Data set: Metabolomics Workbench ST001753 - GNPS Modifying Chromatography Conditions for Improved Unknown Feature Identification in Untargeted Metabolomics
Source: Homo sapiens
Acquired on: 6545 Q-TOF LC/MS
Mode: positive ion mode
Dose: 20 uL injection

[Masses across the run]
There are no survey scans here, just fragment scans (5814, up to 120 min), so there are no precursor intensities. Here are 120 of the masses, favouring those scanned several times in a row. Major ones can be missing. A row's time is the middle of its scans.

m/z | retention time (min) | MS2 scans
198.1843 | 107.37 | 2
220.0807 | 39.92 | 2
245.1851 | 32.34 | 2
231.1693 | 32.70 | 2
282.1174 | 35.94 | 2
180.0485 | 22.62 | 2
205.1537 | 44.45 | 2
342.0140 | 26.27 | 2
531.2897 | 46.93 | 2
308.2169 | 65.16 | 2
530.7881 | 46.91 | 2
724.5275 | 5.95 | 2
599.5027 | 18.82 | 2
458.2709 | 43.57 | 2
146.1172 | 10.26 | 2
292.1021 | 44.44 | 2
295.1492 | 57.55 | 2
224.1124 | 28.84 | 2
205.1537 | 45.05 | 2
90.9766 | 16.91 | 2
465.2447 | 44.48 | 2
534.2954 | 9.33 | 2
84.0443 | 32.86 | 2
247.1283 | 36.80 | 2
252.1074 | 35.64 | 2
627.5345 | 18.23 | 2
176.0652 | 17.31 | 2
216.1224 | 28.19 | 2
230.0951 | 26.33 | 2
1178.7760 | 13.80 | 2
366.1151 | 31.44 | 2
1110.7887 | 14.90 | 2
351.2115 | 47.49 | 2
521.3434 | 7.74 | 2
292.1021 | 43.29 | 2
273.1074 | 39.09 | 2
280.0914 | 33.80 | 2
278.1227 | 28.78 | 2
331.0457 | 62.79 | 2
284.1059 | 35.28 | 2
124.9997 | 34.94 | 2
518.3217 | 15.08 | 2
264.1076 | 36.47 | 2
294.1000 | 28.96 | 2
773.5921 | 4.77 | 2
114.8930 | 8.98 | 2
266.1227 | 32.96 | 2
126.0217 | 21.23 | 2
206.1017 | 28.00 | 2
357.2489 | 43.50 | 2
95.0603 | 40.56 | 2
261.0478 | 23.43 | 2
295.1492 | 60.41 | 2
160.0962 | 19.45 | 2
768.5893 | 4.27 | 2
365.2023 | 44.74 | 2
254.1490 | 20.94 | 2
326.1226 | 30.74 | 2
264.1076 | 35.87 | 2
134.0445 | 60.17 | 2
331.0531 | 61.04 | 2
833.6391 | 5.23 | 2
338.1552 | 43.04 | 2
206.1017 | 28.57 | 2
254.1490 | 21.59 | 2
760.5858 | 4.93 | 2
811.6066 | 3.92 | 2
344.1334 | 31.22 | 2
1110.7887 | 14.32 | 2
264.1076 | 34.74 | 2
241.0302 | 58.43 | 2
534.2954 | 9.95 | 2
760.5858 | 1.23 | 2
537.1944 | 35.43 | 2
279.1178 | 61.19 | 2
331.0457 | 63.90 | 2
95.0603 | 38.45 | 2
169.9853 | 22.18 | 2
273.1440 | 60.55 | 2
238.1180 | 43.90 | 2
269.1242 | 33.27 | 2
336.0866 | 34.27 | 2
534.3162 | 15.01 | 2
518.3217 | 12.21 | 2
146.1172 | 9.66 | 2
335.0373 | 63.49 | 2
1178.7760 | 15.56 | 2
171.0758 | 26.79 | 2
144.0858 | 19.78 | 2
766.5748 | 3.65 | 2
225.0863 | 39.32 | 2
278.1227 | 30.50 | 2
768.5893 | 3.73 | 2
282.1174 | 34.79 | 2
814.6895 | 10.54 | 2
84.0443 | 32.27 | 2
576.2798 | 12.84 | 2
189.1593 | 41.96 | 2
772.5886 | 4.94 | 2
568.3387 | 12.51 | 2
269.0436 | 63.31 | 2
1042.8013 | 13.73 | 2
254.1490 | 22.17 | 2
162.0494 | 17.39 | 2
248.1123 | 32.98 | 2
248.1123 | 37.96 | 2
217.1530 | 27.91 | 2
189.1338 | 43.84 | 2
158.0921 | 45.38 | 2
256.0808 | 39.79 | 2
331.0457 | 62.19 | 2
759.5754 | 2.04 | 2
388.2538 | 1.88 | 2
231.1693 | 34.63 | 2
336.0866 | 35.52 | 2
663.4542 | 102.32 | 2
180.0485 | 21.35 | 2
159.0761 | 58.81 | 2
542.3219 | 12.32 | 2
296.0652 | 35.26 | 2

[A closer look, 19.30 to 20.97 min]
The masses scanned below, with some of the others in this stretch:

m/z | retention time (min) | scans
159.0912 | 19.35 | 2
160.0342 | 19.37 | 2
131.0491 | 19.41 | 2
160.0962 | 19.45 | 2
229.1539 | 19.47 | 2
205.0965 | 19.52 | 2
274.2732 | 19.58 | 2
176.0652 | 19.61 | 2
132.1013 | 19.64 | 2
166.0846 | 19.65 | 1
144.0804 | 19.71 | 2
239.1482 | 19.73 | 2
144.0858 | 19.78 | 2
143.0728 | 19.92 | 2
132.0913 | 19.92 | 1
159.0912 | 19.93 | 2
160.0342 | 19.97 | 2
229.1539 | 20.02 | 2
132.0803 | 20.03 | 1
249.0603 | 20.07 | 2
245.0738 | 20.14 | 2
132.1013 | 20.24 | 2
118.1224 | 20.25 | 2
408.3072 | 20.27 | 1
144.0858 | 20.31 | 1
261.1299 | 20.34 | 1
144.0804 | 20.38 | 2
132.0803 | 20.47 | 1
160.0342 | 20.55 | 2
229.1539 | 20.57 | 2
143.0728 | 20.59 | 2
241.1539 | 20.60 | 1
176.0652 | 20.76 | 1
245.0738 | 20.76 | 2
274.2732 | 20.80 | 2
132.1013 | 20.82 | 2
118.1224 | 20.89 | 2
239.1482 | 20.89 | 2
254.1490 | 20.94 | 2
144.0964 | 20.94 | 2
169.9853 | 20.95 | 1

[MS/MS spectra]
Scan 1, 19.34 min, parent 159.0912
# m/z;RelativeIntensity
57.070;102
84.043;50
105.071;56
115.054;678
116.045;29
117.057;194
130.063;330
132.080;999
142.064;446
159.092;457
Ion C10H11N2+, likely [M+H]+ of C10H10N2; structure open. Estimated probability 0.79.
Peak formulas, by exact mass:
105.071: C8H9+ (C2H2N2 lost)
115.054: C9H7+ (CH4N2 lost)
132.080: C9H10N+ (HCN lost)
142.064: C10H8N+ (NH3 lost)
159.092: precursor
Candidates for C10H10N2 [M+H]+, with the chance of each:
1,2,3,4-tetrahydropyrrolo[2,3-b]indole, c1ccc2c3c([nH]c2c1)NCC3 0.15
other 0.85

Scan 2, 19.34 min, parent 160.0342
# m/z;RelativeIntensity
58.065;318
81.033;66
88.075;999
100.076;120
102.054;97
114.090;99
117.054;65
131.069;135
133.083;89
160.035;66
No annotation.

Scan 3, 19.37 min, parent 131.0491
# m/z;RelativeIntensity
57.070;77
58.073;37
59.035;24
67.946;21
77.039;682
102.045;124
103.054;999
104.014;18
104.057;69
The ion is C9H7O+. Estimated probability 1.00.
Peak formulas, by exact mass:
77.039: C6H5+ (C3H2O lost)
103.054: C8H7+ (CO lost)

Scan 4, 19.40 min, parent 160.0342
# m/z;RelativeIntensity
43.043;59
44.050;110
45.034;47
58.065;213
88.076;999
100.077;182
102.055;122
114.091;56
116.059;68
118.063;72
Unassigned.

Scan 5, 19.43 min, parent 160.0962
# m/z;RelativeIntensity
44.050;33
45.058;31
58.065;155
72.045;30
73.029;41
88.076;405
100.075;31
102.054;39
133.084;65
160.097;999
Likely Betonicine, C[N+]1(C)CC(O)CC1C(=O)[O-] (C7H13NO3, [M+H]+). Estimated probability 0.82.
Peak formulas, by exact mass:
44.050: C2H6N+
58.065: C3H8N+ dimethyliminium
72.045: C3H6NO+ (C4H8O2 lost)
73.029: C3H5O2+ (C4H9NO lost)
88.076: C4H10NO+ (C3H4O2 lost)
100.075: C5H10NO+ (C2H4O2 lost)
102.054: C4H8NO2+ (C3H6O lost)
160.097: precursor
Candidates, with the chance of each:
Betonicine, C[N+]1(C)CC(O)CC1C(=O)[O-] as [M+H]+ 0.82
4-methyl-1,4-oxazepane-6-carboxylic acid, CN1CCOCC(C(=O)O)C1 as [M+H]+ 0.05
4-hydroxy-1,1-dimethyl-3-pyrrolidin-1-iumcarboxylic acid, C[N+]1(C)CC(O)C(C(=O)O)C1 as [M]+ 0.04
other 0.09

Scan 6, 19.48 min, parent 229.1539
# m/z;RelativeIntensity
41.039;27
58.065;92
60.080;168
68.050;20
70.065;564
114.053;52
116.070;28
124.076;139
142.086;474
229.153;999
Likely Tmap, CC(C(=O)N1CCCC1C(=O)[O-])[N+](C)(C)C (C11H21N2O3, [M]+). Estimated probability 0.70. Class: Carboxylic acids and derivatives.
Peak formulas, by exact mass:
41.039: C3H5+
58.065: C3H8N+
60.080: C3H10N+ protonated trimethylamine
70.065: C4H8N+ pyrrolinium (proline/pyrrolidine immonium)
116.070: C5H10NO2+
124.076: C7H10NO+
142.086: C7H12NO2+ (C4H9NO lost)
229.153: precursor
Candidates for C11H20N2O3 [M]+, with the chance of each:
Tmap, CC(C(=O)N1CCCC1C(=O)[O-])[N+](C)(C)C 0.70
other 0.30

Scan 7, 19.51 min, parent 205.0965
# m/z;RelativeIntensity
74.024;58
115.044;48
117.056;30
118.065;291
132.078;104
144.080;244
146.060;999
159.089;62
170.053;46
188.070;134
C11H12N2O2, seen as [M+H]+. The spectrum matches Tryptophan, NC(Cc1c[nH]c2ccccc12)C(=O)O (MSI level 2). No standard was run, so an isomer is possible.
Peak formulas, by exact mass:
74.024: C2H4NO2+
118.065: C8H8N+ (*c1c[nH]c2ccccc12)
144.080: C10H10N+ (CH3NO2 lost)
146.060: C9H8NO+ (C2H5NO lost)
188.070: C11H10NO2+ (NH3 lost)

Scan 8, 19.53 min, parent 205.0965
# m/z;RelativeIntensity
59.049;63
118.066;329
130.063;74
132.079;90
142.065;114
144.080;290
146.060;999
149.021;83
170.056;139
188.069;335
Neutral formula C11H12N2O2 ([M+H]+); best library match Tryptophan, SMILES NC(Cc1c[nH]c2ccccc12)C(=O)O. No standard was run, so an isomer is possible.
Peak formulas, by exact mass:
118.066: C8H8N+ (*c1c[nH]c2ccccc12)
142.065: C10H8N+ (CH5NO2 lost)
144.080: C10H10N+ (CH3NO2 lost)
146.060: C9H8NO+ (C2H5NO lost)
188.069: C11H10NO2+ (NH3 lost)

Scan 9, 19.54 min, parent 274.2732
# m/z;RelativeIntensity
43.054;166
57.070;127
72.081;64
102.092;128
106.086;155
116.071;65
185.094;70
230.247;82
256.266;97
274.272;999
The ion is C16H36NO2+. Estimated probability 1.00.
Peak formulas, by exact mass:
43.054: C3H7+
57.070: C4H9+
72.081: C4H10N+
102.092: C5H12NO+
106.086: C4H12NO2+
230.247: C14H32NO+ (C2H4O lost)
274.272: precursor
Candidates, with the chance of each:
Lauryldiethanolamine, CCCCCCCCCCCCN(CCO)CCO as [M+H]+ 0.48
Palmitic acid, CCCCCCCCCCCCCCCC(=O)O as [M+NH4]+ 0.06
other 0.46

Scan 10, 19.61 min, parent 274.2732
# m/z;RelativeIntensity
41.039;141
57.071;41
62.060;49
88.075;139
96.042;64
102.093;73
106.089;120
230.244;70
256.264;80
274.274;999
[M+H]+ of C16H35NO2; a weak lead is Lauryldiethanolamine, CCCCCCCCCCCCN(CCO)CCO or something close to it.

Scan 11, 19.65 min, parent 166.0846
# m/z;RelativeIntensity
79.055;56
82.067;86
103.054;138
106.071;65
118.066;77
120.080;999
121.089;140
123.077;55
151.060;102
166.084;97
Neutral losses: CH2O2 to 120.080. Low-mass fragments fit 120.080 C8H10N+, 103.054 C8H7+. Often a marker: 120.080 (phenylalanine immonium); isomers are possible.

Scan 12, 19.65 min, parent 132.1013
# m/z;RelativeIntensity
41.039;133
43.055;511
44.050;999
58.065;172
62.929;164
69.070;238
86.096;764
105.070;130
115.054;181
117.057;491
Likely Leucine, CC(C)CC(N)C(=O)O or a close isomer (C6H13NO2, [M+H]+). Estimated probability 0.78.
Peak formulas, by exact mass:
41.039: C3H5+ (C3H9NO2 lost)
43.055: C3H7+ (C3H7NO2 lost)
44.050: C2H6N+ (C4H8O2 lost)
58.065: C3H8N+ (C3H6O2 lost)
69.070: C5H9+ (CH5NO2 lost)
86.096: C5H12N+ (CH2O2 lost)

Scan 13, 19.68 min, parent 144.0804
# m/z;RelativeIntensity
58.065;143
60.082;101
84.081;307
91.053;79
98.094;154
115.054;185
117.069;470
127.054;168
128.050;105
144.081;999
The ion is C10H10N+. Estimated probability 1.00.
Peak formulas, by exact mass:
91.053: C7H7+ (C3H3N lost)
115.054: C9H7+ (CH3N lost)
117.069: C9H9+ (HCN lost)
127.054: C10H7+ (NH3 lost)
128.050: C9H6N+ (CH4 lost)
144.081: precursor

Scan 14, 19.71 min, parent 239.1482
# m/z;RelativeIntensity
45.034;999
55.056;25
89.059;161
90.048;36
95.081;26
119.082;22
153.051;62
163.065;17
Likely pentaethylene glycol, OCCOCCOCCOCCOCCO (C10H22O6, [M+H]+). Estimated probability 0.75.
Peak formulas, by exact mass:
45.034: C2H5O+
89.059: C4H9O2+ (*CCOCCO)
Candidates for C10H22O6 [M+H]+, with the chance of each:
pentaethylene glycol, OCCOCCOCCOCCOCCO 0.75
other 0.25

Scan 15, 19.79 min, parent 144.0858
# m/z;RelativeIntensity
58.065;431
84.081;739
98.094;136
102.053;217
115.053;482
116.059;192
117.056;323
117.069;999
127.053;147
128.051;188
Low-mass fragments fit 84.081 C5H10N+, 58.065 C3H8N+. Often a marker: 84.081 (lysine or pipecolate immonium); isomers are possible.

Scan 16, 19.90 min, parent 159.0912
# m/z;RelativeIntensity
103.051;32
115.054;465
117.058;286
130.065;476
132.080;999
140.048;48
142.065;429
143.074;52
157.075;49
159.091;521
Ion C10H11N2+, likely [M+H]+ of C10H10N2; structure open. Estimated probability 0.80.
Peak formulas, by exact mass:
115.054: C9H7+ (CH4N2 lost)
117.058: C8H7N+•
130.065: C9H8N+ (CH3N lost)
132.080: C9H10N+ (HCN lost)
142.065: C10H8N+ (NH3 lost)
159.091: precursor
Candidates for C10H10N2 [M+H]+, with the chance of each:
1,2,3,4-tetrahydropyrrolo[2,3-b]indole, c1ccc2c3c([nH]c2c1)NCC3 0.15
other 0.85

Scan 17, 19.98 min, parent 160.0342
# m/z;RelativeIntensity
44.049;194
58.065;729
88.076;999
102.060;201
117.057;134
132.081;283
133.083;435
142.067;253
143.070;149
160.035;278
Unassigned.

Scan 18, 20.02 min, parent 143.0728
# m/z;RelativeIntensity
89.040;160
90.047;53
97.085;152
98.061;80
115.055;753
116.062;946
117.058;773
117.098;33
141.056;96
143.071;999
Neutral losses: HCN to 116.062. Low-mass fragments fit 115.055 C9H7+.

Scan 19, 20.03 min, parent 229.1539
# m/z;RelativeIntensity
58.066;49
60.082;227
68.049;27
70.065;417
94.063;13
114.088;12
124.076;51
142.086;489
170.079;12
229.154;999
Tentatively Tmap, CC(C(=O)N1CCCC1C(=O)[O-])[N+](C)(C)C (C11H21N2O3, [M]+). Estimated probability 0.70. Class: Carboxylic acids and derivatives.
Peak formulas, by exact mass:
58.066: C3H8N+
60.082: C3H10N+
68.049: C4H6N+
70.065: C4H8N+
124.076: C7H10NO+
142.086: C7H12NO2+ (C4H9NO lost)
229.154: precursor
Candidates for C11H20N2O3 [M]+, with the chance of each:
Tmap, CC(C(=O)N1CCCC1C(=O)[O-])[N+](C)(C)C 0.70
other 0.30

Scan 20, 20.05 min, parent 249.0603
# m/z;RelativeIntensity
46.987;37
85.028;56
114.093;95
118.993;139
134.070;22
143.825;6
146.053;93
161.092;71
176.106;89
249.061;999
Low-mass fragments fit 134.070 C7H8N3+, 85.028 C4H5O2+.

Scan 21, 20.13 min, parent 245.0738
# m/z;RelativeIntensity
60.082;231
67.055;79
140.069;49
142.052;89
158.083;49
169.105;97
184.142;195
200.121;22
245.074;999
Low-mass fragments fit 67.055 C5H7+, 60.082 C3H10N+.

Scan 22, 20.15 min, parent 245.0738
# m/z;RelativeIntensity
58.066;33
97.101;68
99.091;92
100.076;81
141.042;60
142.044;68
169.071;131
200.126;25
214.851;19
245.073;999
Low-mass fragments fit 58.066 C3H8N+. Ranked ion formulas (unconfirmed): C7H14N2NaO6+, score 0.15.

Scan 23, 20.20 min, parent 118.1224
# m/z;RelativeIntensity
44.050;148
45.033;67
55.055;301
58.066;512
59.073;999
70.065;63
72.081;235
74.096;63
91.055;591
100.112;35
Likely N,N-Diethylethanolamine, CCN(CC)CCO (C6H15NO, [M+H]+). Estimated probability 0.76.
Peak formulas, by exact mass:
44.050: C2H6N+ (C4H10O lost)
45.033: C2H5O+ (C4H11N lost)
55.055: C4H7+
58.066: C3H8N+ (C3H8O lost)
70.065: C4H8N+
72.081: C4H10N+ (C2H6O lost)
74.096: C4H12N+ (C2H4O lost)
Candidates for C6H15NO [M+H]+, with the chance of each:
N,N-Diethylethanolamine, CCN(CC)CCO 0.76
other 0.24

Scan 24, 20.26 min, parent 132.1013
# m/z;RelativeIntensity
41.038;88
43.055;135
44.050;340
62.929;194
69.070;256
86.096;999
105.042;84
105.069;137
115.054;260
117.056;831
Likely Leucine, CC(C)CC(N)C(=O)O or a close isomer (C6H13NO2, [M+H]+). Estimated probability 0.78.
Peak formulas, by exact mass:
41.038: C3H5+ (C3H9NO2 lost)
43.055: C3H7+ (C3H7NO2 lost)
44.050: C2H6N+ (C4H8O2 lost)
69.070: C5H9+ (CH5NO2 lost)
86.096: C5H12N+ (CH2O2 lost)

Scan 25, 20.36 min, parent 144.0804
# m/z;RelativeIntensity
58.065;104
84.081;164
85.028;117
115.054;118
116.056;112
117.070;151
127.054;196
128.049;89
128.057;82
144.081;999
The ion is C10H10N+.

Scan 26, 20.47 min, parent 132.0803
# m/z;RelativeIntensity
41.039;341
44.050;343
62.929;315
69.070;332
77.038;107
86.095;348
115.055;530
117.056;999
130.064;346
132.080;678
The ion is C9H10N+. Estimated probability 1.00.
Peak formulas, by exact mass:
41.039: C3H5+ (C6H5N lost)
44.050: C2H6N+ (C7H4 lost)
77.038: C6H5+ (C3H5N lost)
115.055: C9H7+ (NH3 lost)
117.056: C8H7N+•
132.080: precursor

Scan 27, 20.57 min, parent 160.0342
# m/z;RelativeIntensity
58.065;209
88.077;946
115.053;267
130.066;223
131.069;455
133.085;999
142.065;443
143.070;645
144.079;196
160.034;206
No annotation.

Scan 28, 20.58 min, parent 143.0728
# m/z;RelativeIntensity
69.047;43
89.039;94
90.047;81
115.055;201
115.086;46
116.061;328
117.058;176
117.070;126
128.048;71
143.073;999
Low-mass fragments fit 115.055 C9H7+, 89.039 C7H5+.

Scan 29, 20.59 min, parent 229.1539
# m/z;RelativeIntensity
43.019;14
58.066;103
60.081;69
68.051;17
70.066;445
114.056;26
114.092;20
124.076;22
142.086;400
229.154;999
Tentatively Tmap, CC(C(=O)N1CCCC1C(=O)[O-])[N+](C)(C)C (C11H21N2O3, [M]+). Estimated probability 0.69.
Peak formulas, by exact mass:
58.066: C3H8N+
60.081: C3H10N+
70.066: C4H8N+
114.092: C6H12NO+
124.076: C7H10NO+
142.086: C7H12NO2+ (C4H9NO lost)
229.154: precursor
Candidates for C11H20N2O3 [M]+, with the chance of each:
Tmap, CC(C(=O)N1CCCC1C(=O)[O-])[N+](C)(C)C 0.69
other 0.31

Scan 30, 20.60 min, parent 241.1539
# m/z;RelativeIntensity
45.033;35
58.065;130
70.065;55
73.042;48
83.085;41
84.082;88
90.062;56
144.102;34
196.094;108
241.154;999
Best ion formula, uncertain: C12H21N2O3+. This spectrum alone may not be enough to confirm it.

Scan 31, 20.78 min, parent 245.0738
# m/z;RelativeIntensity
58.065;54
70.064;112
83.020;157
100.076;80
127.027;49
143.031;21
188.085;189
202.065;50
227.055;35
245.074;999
Best ion formula, uncertain: C7H14N2NaO6+. This scan alone may not settle the call.

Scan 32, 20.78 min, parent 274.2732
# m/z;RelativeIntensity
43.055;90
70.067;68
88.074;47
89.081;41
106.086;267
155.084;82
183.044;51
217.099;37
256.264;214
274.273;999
[M+H]+ of C16H35NO2; a weak lead is Lauryldiethanolamine, CCCCCCCCCCCCN(CCO)CCO or something close to it. Estimated probability 0.60.
Peak formulas, by exact mass:
43.055: C3H7+
106.086: C4H12NO2+
256.264: C16H34NO+ (H2O lost)
274.273: precursor
Candidates, with the chance of each:
Lauryldiethanolamine, CCCCCCCCCCCCN(CCO)CCO as [M+H]+ 0.39
Palmitic acid, CCCCCCCCCCCCCCCC(=O)O as [M+NH4]+ 0.04
other 0.57

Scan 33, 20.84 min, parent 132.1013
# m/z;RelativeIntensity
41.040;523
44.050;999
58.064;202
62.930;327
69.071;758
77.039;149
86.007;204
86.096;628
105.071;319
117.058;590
Likely Leucine, CC(C)CC(N)C(=O)O or a close isomer (C6H13NO2, [M+H]+). Estimated probability 0.75. Class: Carboxylic acids and derivatives.
Peak formulas, by exact mass:
41.040: C3H5+ (C3H9NO2 lost)
44.050: C2H6N+ (C4H8O2 lost)
58.064: C3H8N+ (C3H6O2 lost)
69.071: C5H9+ (CH5NO2 lost)
86.096: C5H12N+ (CH2O2 lost)

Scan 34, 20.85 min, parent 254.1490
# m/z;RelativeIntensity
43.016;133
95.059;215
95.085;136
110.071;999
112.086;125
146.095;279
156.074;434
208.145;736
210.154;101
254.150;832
Likely 2-(hexanoylamino)-3-(1H-imidazol-5-yl)propanoic acid, CCCCCC(=O)NC(Cc1cnc[nH]1)C(=O)O or a close isomer (C12H19N3O3, [M+H]+). Estimated probability 0.75. Class: Carboxylic acids and derivatives.
Peak formulas, by exact mass:
95.085: C7H11+
110.071: C5H8N3+
112.086: C5H10N3+
208.145: C11H18N3O+ (CH2O2 lost)
254.150: precursor

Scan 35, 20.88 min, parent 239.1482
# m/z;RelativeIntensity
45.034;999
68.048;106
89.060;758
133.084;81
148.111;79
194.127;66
Likely pentaethylene glycol, OCCOCCOCCOCCOCCO or a close isomer (C10H22O6, [M+H]+). Estimated probability 0.79.
Peak formulas, by exact mass:
45.034: C2H5O+
89.060: C4H9O2+
Candidates for C10H22O6 [M+H]+, with the chance of each:
pentaethylene glycol, OCCOCCOCCOCCOCCO 0.38
other 0.62

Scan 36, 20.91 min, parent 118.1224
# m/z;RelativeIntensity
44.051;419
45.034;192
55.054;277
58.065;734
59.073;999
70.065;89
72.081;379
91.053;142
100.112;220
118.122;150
Likely N,N-Diethylethanolamine, CCN(CC)CCO (C6H15NO, [M+H]+). Estimated probability 0.79.
Peak formulas, by exact mass:
45.034: C2H5O+ (C4H11N lost)
55.054: C4H7+
58.065: C3H8N+ (C3H8O lost)
70.065: C4H8N+
72.081: C4H10N+ (C2H6O lost)
100.112: C6H14N+ (H2O lost)
118.122: precursor
Candidates for C6H15NO [M+H]+, with the chance of each:
N,N-Diethylethanolamine, CCN(CC)CCO 0.79
other 0.21

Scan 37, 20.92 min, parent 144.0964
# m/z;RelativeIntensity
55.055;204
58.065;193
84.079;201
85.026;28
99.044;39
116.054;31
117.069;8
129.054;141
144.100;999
Not annotated.

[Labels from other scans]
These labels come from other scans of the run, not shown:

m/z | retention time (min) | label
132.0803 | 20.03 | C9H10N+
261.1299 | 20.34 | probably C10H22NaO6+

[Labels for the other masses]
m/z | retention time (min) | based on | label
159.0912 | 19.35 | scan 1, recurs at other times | probably C10H10N2 [M+H]+ (perhaps background, or a peak's tail)
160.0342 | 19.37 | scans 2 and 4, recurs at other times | unassigned (perhaps background, or a peak's tail)
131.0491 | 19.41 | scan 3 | C9H7O+
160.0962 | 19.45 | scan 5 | likely Betonicine, C7H13NO3 [M+H]+
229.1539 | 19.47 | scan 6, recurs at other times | likely Tmap, C11H21N2O3 [M]+ (perhaps background, or a peak's tail)
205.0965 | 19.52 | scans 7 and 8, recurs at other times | putatively Tryptophan, C11H12N2O2 [M+H]+ (perhaps background, or a peak's tail)
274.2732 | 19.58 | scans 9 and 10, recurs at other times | tentatively Lauryldiethanolamine or an isomer, C16H35NO2 [M+H]+, usually a lab contaminant (perhaps background, or a peak's tail)
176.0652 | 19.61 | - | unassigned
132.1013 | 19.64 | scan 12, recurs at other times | likely Leucine or an isomer, C6H13NO2 [M+H]+ (perhaps background, or a peak's tail)
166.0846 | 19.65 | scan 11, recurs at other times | unassigned (perhaps background, or a peak's tail)
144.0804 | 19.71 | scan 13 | C10H10N+
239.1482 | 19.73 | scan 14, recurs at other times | likely pentaethylene glycol, C10H22O6 [M+H]+, usually a lab contaminant (perhaps background, or a peak's tail)
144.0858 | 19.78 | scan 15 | unassigned
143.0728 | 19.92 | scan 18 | unassigned
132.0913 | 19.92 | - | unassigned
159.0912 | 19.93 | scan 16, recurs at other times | probably C10H10N2 [M+H]+ (perhaps background, or a peak's tail)
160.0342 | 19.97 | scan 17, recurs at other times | unassigned (perhaps background, or a peak's tail)
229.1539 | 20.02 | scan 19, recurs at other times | tentatively Tmap, C11H21N2O3 [M]+ (perhaps background, or a peak's tail)
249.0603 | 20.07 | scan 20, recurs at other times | unassigned (perhaps background, or a peak's tail)
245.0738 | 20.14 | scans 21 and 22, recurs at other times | unassigned (perhaps background, or a peak's tail)
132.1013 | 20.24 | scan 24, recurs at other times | likely Leucine or an isomer, C6H13NO2 [M+H]+ (perhaps background, or a peak's tail)
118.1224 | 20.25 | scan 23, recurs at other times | likely N,N-Diethylethanolamine, C6H15NO [M+H]+, usually a lab contaminant (perhaps background, or a peak's tail)
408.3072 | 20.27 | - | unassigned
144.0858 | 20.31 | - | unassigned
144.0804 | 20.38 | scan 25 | probably C10H10N+
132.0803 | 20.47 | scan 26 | C9H10N+
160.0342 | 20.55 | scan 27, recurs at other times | unassigned (perhaps background, or a peak's tail)
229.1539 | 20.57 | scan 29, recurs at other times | tentatively Tmap, C11H21N2O3 [M]+ (perhaps background, or a peak's tail)
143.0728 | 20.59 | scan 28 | unassigned
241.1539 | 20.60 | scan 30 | tentatively C12H21N2O3+
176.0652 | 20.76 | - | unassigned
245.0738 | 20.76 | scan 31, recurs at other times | tentatively C7H14N2NaO6+ (perhaps background, or a peak's tail)
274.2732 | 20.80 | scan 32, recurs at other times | tentatively Lauryldiethanolamine or an isomer, C16H35NO2 [M+H]+, usually a lab contaminant (perhaps background, or a peak's tail)
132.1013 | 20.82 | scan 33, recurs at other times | likely Leucine or an isomer, C6H13NO2 [M+H]+ (perhaps background, or a peak's tail)
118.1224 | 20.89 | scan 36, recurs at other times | likely N,N-Diethylethanolamine, C6H15NO [M+H]+, usually a lab contaminant (perhaps background, or a peak's tail)
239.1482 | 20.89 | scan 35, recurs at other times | likely pentaethylene glycol or an isomer, C10H22O6 [M+H]+, usually a lab contaminant (perhaps background, or a peak's tail)
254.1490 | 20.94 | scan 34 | likely 2-(hexanoylamino)-3-(1H-imidazol-5-yl)propanoic acid or an isomer, C12H19N3O3 [M+H]+
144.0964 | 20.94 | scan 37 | unassigned
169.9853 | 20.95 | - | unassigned